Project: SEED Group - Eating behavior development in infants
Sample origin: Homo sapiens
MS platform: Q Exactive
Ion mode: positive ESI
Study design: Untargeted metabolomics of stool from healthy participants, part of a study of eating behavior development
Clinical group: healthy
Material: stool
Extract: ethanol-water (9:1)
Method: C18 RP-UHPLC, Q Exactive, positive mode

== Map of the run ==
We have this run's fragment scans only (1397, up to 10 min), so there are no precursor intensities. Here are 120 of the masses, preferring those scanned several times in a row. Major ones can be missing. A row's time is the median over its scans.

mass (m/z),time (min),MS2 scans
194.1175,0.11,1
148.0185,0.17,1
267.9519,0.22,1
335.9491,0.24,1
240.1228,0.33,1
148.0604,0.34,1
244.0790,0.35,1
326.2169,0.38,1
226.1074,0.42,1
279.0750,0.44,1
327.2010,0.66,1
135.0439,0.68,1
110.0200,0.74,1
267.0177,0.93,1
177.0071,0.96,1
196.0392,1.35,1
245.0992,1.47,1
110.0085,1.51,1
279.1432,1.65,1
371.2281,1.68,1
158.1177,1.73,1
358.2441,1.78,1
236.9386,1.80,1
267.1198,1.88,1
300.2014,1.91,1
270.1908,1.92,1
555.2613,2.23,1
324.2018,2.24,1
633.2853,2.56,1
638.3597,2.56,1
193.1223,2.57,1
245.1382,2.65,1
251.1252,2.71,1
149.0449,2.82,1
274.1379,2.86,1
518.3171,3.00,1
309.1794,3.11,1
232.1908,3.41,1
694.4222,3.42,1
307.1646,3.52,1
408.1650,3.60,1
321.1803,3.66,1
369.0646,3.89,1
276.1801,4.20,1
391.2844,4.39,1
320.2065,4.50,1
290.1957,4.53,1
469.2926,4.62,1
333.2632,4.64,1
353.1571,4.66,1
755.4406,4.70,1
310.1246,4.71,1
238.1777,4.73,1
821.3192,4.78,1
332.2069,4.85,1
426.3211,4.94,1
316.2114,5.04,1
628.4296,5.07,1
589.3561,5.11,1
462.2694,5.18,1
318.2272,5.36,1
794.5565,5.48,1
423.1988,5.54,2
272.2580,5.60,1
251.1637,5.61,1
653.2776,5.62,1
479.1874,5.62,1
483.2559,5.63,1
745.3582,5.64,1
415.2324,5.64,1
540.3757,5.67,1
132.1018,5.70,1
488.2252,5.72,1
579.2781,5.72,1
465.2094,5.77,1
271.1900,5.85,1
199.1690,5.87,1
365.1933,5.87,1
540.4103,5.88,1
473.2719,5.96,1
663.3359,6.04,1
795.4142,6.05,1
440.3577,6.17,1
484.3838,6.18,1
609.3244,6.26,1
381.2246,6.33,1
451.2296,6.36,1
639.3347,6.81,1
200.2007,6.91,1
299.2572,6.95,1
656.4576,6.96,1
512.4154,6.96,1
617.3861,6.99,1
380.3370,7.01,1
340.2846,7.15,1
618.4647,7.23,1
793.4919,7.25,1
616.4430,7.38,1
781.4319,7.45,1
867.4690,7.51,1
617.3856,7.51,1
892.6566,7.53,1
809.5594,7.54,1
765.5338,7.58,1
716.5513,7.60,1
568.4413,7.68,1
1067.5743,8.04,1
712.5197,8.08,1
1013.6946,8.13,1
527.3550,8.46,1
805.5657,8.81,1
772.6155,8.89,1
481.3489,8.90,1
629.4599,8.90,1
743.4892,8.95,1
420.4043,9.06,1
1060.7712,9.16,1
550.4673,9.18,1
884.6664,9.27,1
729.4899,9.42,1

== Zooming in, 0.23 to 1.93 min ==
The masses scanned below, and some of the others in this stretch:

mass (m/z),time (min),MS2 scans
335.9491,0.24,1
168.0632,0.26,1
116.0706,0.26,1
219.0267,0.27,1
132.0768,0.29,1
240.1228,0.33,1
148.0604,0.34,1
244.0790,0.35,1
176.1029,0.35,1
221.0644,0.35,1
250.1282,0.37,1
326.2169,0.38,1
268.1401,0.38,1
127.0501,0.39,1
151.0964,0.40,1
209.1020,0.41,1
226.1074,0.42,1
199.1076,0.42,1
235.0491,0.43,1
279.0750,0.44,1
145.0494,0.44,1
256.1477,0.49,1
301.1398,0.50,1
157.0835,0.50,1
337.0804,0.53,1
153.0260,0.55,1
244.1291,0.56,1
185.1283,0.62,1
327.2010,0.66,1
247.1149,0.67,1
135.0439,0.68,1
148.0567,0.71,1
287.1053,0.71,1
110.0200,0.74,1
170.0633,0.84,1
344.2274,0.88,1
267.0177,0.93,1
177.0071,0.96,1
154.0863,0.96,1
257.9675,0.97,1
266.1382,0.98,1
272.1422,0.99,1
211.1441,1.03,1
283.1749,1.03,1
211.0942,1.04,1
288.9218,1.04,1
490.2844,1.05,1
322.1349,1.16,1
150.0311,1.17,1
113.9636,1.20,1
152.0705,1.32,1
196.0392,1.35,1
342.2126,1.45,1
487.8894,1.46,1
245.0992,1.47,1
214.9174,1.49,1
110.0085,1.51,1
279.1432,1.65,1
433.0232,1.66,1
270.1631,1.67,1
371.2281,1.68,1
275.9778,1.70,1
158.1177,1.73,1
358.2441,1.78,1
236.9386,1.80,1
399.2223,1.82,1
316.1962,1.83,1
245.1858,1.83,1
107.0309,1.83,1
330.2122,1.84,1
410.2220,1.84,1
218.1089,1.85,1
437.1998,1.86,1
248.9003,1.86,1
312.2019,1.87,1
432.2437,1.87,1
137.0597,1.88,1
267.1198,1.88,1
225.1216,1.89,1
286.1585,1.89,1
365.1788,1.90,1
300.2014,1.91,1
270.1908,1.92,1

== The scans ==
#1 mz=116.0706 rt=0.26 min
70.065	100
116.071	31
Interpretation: Proline, O=C(O)C1CCCN1; C5H9NO2, [M+H]+. No standard was run. Likely class: Carboxylic acids and derivatives.
Structure candidates for C5H9NO2 [M+H]+, most likely first: 0.93 Proline, O=C(O)C1CCCN1 | 0.07 none of these
Peak assignments: 70.065 = C4H8N+ pyrrolinium (proline/pyrrolidine immonium) | 116.071 = precursor

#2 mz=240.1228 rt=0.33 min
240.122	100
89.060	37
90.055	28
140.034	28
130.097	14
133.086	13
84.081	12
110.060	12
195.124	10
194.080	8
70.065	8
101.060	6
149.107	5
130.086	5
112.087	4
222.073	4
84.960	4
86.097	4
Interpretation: Tentative composition C12H18NO4+.
Peak assignments: 70.065 = C4H8N+ (C8H10O4 lost) | 84.081 = C5H10N+ (C7H8O4 lost) | 86.097 = C5H12N+ (C7H6O4 lost) | 89.060 = C4H9O2+ (C8H9NO2 lost) | 90.055 = C3H8NO2+ (C9H10O2 lost) | 101.060 = C5H9O2+ (C7H9NO2 lost) | 110.060 = C6H8NO+ (C6H10O3 lost) | 130.086 = C6H12NO2+ (C6H6O2 lost) | 140.034 = C6H6NO3+ (C6H12O lost) | 194.080 = C10H12NO3+ (C2H6O lost) | 240.122 = precursor

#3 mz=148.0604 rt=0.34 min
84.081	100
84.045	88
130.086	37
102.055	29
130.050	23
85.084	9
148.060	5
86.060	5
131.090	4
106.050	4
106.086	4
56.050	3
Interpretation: glutamic acid, NC(CCC(=O)O)C(=O)O; C5H9NO4, [M+H]+. No standard was run. Likely class: Carboxylic acids and derivatives.
Structure candidates for C5H9NO4 [M+H]+, most likely first: 0.96 glutamic acid, NC(CCC(=O)O)C(=O)O | 0.04 none of these
Peak assignments: 84.045 = C4H6NO+ (CH2O2 + H2O lost) | 86.060 = C4H8NO+ (CH2O3 lost) | 102.055 = C4H8NO2+ (CH2O2 lost) | 130.050 = C5H8NO3+ (H2O lost) | 148.060 = precursor

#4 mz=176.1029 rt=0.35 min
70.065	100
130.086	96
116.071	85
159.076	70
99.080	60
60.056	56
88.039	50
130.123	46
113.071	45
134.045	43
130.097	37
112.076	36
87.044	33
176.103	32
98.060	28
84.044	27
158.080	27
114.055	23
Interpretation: Ion formula C6H14N3O3+; adduct and structure open. Another ion of the same compound would help confirm this.
Peak assignments: 70.065 = C4H8N+ (C2H6N2O3 lost) | 84.044 = C4H6NO+ (C2H8N2O2 lost) | 87.044 = C4H7O2+ (C2H7N3O lost) | 88.039 = C3H6NO2+ (C3H8N2O lost) | 98.060 = C5H8NO+ (CH6N2O2 lost) | 113.071 = C5H9N2O+ (CH5NO2 lost) | 114.055 = C5H8NO2+ (CH6N2O lost) | 116.071 = C5H10NO2+ (CH4N2O lost) | 130.097 = C5H12N3O+ (CH2O2 lost) | 159.076 = C6H11N2O3+ (NH3 lost) | 176.103 = precursor

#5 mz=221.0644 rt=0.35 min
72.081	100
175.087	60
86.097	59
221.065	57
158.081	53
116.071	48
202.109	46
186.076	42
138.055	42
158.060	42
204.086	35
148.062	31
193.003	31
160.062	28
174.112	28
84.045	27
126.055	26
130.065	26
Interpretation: Small ions: 116.071 C5H10NO2+, 84.045 C4H6NO+. Commonly read as 84.045 (glutamate or glutamine fragment), though other structures fit.

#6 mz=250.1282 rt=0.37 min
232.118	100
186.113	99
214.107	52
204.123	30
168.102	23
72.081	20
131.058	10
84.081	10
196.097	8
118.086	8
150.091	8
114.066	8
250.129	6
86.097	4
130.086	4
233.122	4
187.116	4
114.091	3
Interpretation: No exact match. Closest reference: a known compound, CC(C)CC(NC(C=O)C(O)C(O)C(O)CO)C(=O)O ([M+H]+ 294.1547), shifted by -44.0262 (-C2H4O). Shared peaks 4, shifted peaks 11. Likely C10H19NO6, observed as [M+H]+. The formula is firmer than the structure.
Peak assignments: 84.081 = C5H10N+ (C5H10O6 lost) | 86.097 = C5H12N+ (C5H8O6 lost) | 114.091 = C6H12NO+ (C4H8O5 lost) | 130.086 = C6H12NO2+ (C4H8O4 lost) | 150.091 = C9H12NO+ | 168.102 = C9H14NO2+ | 186.113 = C9H16NO3+ (CH2O2 + H2O lost) | 196.097 = C10H14NO3+ (3 H2O lost) | 204.123 = C9H18NO4+ (CH2O2 lost) | 214.107 = C10H16NO4+ (2 H2O lost) | 232.118 = C10H18NO5+ (H2O lost) | 250.129 = precursor

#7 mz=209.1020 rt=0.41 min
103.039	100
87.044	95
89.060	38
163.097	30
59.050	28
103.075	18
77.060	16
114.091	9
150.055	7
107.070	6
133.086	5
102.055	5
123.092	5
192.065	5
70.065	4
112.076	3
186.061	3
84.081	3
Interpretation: Ion formula C8H17O6+; adduct and structure open.
Peak assignments: 59.050 = C3H7O+ (C5H10O5 lost) | 77.060 = C3H9O2+ (C5H8O4 lost) | 87.044 = C4H7O2+ (C4H10O4 lost) | 89.060 = C4H9O2+ (C4H8O4 lost) | 103.039 = C4H7O3+ (C4H10O3 lost) | 103.075 = C5H11O2+ (C3H6O4 lost) | 107.070 = C4H11O3+ (C4H6O3 lost) | 163.097 = C7H15O4+ (CH2O2 lost)

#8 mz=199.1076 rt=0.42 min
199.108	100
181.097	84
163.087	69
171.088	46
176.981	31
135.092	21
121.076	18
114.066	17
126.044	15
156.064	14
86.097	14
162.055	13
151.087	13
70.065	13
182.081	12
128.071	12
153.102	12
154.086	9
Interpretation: Ion C9H15N2O3+, likely [M+H]+ of C9H14N2O3; structure open.
Structure candidates for C9H14N2O3 [M+H]+, most likely first: 0.26 2-Methyl-3-(2',3',4'-trihydroxybutyl)pyrazine, Cc1nccnc1CC(O)C(O)CO | 0.13 4-(6-methylpyrazin-2-yl)butane-1,2,3-triol, Cc1cncc(CC(O)C(O)CO)n1 | 0.61 none of these
Peak assignments: 70.065 = C4H8N+ (C5H7NO3 lost) | 86.097 = C5H12N+ (C4H3NO3 lost) | 121.076 = C7H9N2+ (C2H6O3 lost) | 128.071 = C6H10NO2+ (C3H5NO lost) | 135.092 = C8H11N2+ (CH2O2 + H2O lost) | 151.087 = C8H11N2O+ (CH4O2 lost) | 153.102 = C8H13N2O+ (CH2O2 lost) | 154.086 = C8H12NO2+ (CH3NO lost) | 163.087 = C9H11N2O+ (2 H2O lost) | 181.097 = C9H13N2O2+ (H2O lost) | 182.081 = C9H12NO3+ (NH3 lost) | 199.108 = precursor

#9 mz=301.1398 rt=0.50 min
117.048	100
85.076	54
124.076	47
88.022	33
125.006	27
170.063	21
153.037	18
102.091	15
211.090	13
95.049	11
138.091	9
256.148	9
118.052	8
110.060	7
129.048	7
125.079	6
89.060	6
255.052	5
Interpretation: Tentative composition C13H21N2O6+. This scan alone may not settle the call. Much of the strong signal is not assigned to this ion.

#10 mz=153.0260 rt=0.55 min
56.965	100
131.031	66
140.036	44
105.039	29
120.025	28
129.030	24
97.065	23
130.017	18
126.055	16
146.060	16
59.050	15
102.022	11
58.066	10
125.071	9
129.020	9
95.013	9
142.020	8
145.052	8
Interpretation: No annotation.

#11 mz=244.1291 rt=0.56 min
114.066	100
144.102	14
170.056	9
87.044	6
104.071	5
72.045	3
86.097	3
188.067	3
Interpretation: Tentative composition C10H18N3O4+.
Peak assignments: 87.044 = C4H7O2+ (C6H11N3O2 lost) | 104.071 = C4H10NO2+ (C6H8N2O2 lost) | 114.066 = C4H8N3O+ (C6H10O3 lost) | 144.102 = C7H14NO2+ (C3H4N2O2 lost) | 170.056 = C6H8N3O3+ (C4H10O lost)

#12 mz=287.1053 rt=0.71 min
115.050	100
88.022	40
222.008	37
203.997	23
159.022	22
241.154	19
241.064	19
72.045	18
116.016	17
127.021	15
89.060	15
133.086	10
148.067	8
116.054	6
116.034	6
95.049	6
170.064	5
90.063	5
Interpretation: Tentative composition C12H19N2O4S+.
Peak assignments: 72.045 = C3H6NO+ | 88.022 = C3H6NS+ (C9H13NO4 lost) | 89.060 = C4H9O2+ (C8H10N2O2S lost) | 95.049 = C6H7O+ (C6H12N2O3S lost) | 115.050 = C4H7N2O2+ (C8H12O2S lost) | 116.016 = C4H6NOS+ (C8H13NO3 lost) | 116.034 = C4H6NO3+ (C8H13NOS lost) | 127.021 = C6H7OS+ (C6H12N2O3 lost) | 159.022 = C5H7N2O2S+ (C7H12O2 lost) | 170.064 = C8H12NOS+ (C4H7NO3 lost) | 241.064 = C10H13N2O3S+ (C2H6O lost)

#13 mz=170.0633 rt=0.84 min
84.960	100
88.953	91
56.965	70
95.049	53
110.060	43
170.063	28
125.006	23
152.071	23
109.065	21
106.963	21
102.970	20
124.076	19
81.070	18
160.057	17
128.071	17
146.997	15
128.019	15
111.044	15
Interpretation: Tentative composition C8H12NOS+. The call may need more than this one scan. Much of the strong signal is not assigned to this ion.

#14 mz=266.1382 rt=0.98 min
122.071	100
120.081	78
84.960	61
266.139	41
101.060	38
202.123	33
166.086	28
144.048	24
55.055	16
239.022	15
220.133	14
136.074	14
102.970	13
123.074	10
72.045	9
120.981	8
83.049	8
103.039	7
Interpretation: Ion formula C14H20NO4+; adduct and structure open. Likely class: Carboxylic acids and derivatives.
Peak assignments: 55.055 = C4H7+ | 72.045 = C3H6NO+ (C11H14O3 lost) | 83.049 = C5H7O+ (C9H13NO3 lost) | 101.060 = C5H9O2+ (C9H11NO2 lost) | 103.039 = C4H7O3+ (C10H13NO lost) | 120.081 = C8H10N+ (C6H10O4 lost) | 166.086 = C9H12NO2+ (C5H8O2 lost) | 202.123 = C13H16NO+ (CH2O2 + H2O lost) | 220.133 = C13H18NO2+ (CH2O2 lost) | 266.139 = precursor

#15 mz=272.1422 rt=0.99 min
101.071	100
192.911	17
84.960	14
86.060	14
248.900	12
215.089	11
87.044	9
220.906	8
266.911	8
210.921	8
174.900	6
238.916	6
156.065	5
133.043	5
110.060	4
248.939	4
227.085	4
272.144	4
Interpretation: Small ions: 101.071 C4H9N2O+, 87.044 C4H7O2+, 86.060 C4H8NO+.

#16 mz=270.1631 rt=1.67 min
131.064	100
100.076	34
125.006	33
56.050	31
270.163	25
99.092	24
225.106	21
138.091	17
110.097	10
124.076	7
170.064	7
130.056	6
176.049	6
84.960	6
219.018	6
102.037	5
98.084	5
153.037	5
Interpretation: Ion C13H24N3OS+, likely [M+H]+ of C13H23N3OS; structure open. Likely class: Organonitrogen compounds.
Structure candidates for C13H23N3OS [M+H]+, most likely first: 0.32 C=C(NC)NCCSCc1ccc(CN(C)C)o1 | 0.68 none of these
Peak assignments: 56.050 = C3H6N+ | 99.092 = C5H11N2+ (C8H13NOS lost) | 100.076 = C5H10NO+ (C8H14N2S lost) | 102.037 = C4H8NS+ (C9H16N2O lost) | 110.097 = C7H12N+ (C6H12N2OS lost) | 124.076 = C7H10NO+ (C6H14N2S lost) | 125.006 = C6H5OS+ (C7H19N3 lost) | 131.064 = C5H11N2S+ (C8H13NO lost) | 138.091 = C8H12NO+ (C5H12N2S lost) | 153.037 = C8H9OS+ (C5H15N3 lost) | 170.064 = C8H12NOS+ (C5H12N2 lost) | 225.106 = C11H17N2OS+ (C2H7N lost) | 270.163 = precursor

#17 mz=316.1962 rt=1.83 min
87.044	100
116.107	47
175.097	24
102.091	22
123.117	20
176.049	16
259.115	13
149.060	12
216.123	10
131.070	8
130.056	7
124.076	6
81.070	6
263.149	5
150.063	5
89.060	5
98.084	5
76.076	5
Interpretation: Small ions: 124.076 C7H10NO+, 89.060 C4H9O2+, 87.044 C4H7O2+, 81.070 C6H9+.

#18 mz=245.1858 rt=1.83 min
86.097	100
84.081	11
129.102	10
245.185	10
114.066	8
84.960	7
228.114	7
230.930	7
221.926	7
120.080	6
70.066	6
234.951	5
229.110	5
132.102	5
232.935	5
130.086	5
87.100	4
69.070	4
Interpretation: [M+H]+ of C12H24N2O3; a weak lead is Leucylleucine, CC(C)CC(N)C(=O)NC(CC(C)C)C(=O)O or something close to it. Likely class: Carboxylic acids and derivatives.
Structure candidates for C12H24N2O3 [M+H]+, most likely first: 0.11 Leucylleucine, CC(C)CC(N)C(=O)NC(CC(C)C)C(=O)O | 0.06 Isoleucylisoleucine, CCC(C)C(N)C(=O)NC(C(=O)O)C(C)CC | 0.06 H-Leu-Ile-OH, CCC(C)C(NC(=O)C(N)CC(C)C)C(=O)O | 0.03 H-Ile-Leu-OH, CCC(C)C(N)C(=O)NC(CC(C)C)C(=O)O | 0.74 none of these
Peak assignments: 69.070 = C5H9+ (C7H16N2O3 lost) | 70.066 = C4H8N+ (C8H17NO3 lost) | 84.081 = C5H10N+ (C7H15NO3 lost) | 86.097 = C5H12N+ (C7H13NO3 lost) | 120.080 = C8H10N+ | 129.102 = C6H13N2O+ (C6H12O2 lost) | 130.086 = C6H12NO2+ (C6H13NO lost) | 132.102 = C6H14NO2+ (C6H11NO lost) | 245.185 = precursor

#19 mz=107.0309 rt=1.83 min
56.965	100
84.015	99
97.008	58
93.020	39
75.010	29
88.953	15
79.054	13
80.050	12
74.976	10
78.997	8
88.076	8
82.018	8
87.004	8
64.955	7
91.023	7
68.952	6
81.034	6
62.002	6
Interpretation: No confident match or formula.

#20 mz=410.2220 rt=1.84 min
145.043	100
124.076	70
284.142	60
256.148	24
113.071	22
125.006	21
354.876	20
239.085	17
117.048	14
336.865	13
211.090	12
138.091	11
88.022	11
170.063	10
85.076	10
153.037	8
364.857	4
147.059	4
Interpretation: Small ions: 113.071 C5H9N2O+, 85.076 C4H9N2+.

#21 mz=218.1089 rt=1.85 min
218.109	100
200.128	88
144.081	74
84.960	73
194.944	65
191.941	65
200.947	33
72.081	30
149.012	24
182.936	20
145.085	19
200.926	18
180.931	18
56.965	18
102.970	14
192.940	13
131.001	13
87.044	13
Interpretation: Unknown.

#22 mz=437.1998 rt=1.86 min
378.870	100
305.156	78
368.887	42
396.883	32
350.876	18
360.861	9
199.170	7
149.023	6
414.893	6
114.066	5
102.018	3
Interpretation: Neutral losses: C5H8O4 to 305.156. Small ions: 114.066 C4H8N3O+.

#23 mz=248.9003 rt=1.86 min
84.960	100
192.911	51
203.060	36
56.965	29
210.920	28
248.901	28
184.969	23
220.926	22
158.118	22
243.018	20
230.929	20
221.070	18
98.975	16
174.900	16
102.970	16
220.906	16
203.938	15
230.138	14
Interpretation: Likely inorganic or metal-containing ion.

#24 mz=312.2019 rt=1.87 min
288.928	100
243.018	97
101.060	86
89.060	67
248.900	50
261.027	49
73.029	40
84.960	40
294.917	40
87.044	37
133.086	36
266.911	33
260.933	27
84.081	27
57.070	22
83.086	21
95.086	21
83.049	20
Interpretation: Tentative composition C13H30NO7+. Much of the strong signal is not assigned to this ion.

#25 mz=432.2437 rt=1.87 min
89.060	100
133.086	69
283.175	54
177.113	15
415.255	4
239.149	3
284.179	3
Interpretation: Tentative composition C17H38NO11+.
Structure candidates for C17H34O11 [M+NH4]+, most likely first: 0.09 OCCOCCOCCOCCOCCOCCOC1OCC(O)C(O)C1O (in silico) | 0.08 O=C(O)OCCOCCOCCOCCOCCOCCOCCOCCO | 0.04 OCCOCCOCCOCCOCCOCCOC1OC(CO)C(O)C1O (in silico) | 0.79 none of these
Peak assignments: 89.060 = C4H9O2+ | 177.113 = C8H17O4+ | 283.175 = C12H27O7+ (C5H11NO4 lost)

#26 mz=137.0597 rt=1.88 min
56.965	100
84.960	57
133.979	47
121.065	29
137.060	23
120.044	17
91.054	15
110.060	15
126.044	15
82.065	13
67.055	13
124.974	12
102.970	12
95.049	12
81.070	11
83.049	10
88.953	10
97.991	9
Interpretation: Ion C8H9O2+, likely [M+H]+ of C8H8O2; structure open. Much of the strong signal is not assigned to this ion.

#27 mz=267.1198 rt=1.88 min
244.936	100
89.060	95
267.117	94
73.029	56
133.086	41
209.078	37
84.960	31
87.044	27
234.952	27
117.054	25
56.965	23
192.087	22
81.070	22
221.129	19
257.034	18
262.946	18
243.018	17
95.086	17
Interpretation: Neutral losses: C2H5NO2 to 192.087. Small ions: 117.054 C5H9O3+, 95.086 C7H11+, 89.060 C4H9O2+, 87.044 C4H7O2+, 81.070 C6H9+, 73.029 C3H5O2+. Commonly read as 89.060 (polyethylene glycol unit), though other structures fit.

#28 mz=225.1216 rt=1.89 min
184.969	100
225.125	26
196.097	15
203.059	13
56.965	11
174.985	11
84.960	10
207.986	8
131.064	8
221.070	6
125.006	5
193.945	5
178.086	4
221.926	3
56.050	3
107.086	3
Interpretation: Tentative composition C9H18N2NaO3+. Another ion of the same compound would help confirm this. Much of the strong signal is not assigned to this ion.

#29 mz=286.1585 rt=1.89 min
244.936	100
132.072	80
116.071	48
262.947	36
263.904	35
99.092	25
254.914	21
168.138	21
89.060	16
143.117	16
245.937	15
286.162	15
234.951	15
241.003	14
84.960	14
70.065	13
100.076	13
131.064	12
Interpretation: Tentative composition C13H24N3O2S+. This scan alone may not settle the call. Much of the strong signal is not assigned to this ion.

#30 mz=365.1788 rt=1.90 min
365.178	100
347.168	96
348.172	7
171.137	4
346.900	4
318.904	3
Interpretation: Formula candidates: C14H30NaO9+ 0.24; C20H29O4S+ 0.09. Neutral losses: H2O to 347.168.

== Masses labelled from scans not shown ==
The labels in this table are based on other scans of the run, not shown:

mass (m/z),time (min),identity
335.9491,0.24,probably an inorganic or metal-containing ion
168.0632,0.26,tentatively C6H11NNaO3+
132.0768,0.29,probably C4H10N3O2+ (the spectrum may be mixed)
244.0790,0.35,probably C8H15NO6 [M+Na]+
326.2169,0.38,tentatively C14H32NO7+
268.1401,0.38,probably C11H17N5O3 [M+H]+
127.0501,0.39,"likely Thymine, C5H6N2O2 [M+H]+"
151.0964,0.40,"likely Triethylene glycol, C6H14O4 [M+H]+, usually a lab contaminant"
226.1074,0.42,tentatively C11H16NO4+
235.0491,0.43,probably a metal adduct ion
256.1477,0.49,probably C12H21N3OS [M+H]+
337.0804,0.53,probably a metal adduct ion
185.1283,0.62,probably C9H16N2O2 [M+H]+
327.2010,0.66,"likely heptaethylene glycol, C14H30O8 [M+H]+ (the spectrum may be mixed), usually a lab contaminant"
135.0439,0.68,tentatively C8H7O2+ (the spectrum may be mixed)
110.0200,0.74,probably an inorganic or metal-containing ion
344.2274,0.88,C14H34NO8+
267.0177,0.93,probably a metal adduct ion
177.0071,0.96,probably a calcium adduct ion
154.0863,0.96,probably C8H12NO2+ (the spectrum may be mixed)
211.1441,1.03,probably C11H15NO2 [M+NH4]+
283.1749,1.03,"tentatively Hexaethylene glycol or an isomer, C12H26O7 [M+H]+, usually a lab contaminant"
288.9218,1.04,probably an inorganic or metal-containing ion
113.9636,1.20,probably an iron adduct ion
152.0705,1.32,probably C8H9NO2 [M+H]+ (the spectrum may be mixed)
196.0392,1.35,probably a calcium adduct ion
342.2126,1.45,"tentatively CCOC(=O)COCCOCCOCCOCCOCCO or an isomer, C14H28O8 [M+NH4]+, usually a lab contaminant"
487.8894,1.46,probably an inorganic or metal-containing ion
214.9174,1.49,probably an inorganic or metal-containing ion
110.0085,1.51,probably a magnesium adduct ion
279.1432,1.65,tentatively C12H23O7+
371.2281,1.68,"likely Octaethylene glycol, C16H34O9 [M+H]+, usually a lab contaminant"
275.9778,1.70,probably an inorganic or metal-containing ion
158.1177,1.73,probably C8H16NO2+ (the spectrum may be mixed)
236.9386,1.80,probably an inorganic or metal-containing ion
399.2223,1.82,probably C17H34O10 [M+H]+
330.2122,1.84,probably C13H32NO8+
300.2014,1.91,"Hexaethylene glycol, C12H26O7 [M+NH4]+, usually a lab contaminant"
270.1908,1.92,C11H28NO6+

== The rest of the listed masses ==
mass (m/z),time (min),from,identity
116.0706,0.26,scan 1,"Proline, C5H9NO2 [M+H]+"
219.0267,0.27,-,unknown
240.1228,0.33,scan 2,tentatively C12H18NO4+
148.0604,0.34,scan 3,"glutamic acid, C5H9NO4 [M+H]+"
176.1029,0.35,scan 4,probably C6H14N3O3+
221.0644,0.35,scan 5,unknown
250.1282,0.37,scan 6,probably C10H19NO6 [M+H]+
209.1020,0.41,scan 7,C8H17O6+
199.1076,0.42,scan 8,probably C9H14N2O3 [M+H]+
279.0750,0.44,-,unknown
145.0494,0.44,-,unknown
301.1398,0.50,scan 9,tentatively C13H21N2O6+ (the spectrum may be mixed)
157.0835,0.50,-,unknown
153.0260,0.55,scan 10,unknown
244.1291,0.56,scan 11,tentatively C10H18N3O4+
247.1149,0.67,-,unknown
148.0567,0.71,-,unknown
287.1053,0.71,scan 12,tentatively C12H19N2O4S+
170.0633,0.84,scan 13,tentatively C8H12NOS+ (the spectrum may be mixed)
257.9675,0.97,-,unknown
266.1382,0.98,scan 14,C14H20NO4+
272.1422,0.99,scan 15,unknown
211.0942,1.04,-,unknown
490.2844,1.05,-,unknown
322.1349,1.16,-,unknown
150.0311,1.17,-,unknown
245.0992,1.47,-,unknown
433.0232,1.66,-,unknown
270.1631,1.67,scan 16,probably C13H23N3OS [M+H]+
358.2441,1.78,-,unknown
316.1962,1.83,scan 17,unknown
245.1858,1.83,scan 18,"tentatively Leucylleucine or an isomer, C12H24N2O3 [M+H]+"
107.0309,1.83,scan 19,unknown
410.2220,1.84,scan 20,unknown
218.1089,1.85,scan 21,unknown
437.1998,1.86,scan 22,unknown
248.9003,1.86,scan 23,probably an inorganic or metal-containing ion
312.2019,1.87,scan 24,tentatively C13H30NO7+ (the spectrum may be mixed)
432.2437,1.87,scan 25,tentatively C17H38NO11+
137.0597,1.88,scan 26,probably C8H8O2 [M+H]+ (the spectrum may be mixed)
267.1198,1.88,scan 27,unknown
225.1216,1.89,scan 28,tentatively C9H18N2NaO3+ (the spectrum may be mixed)
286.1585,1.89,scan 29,tentatively C13H24N3O2S+ (the spectrum may be mixed)
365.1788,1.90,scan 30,unknown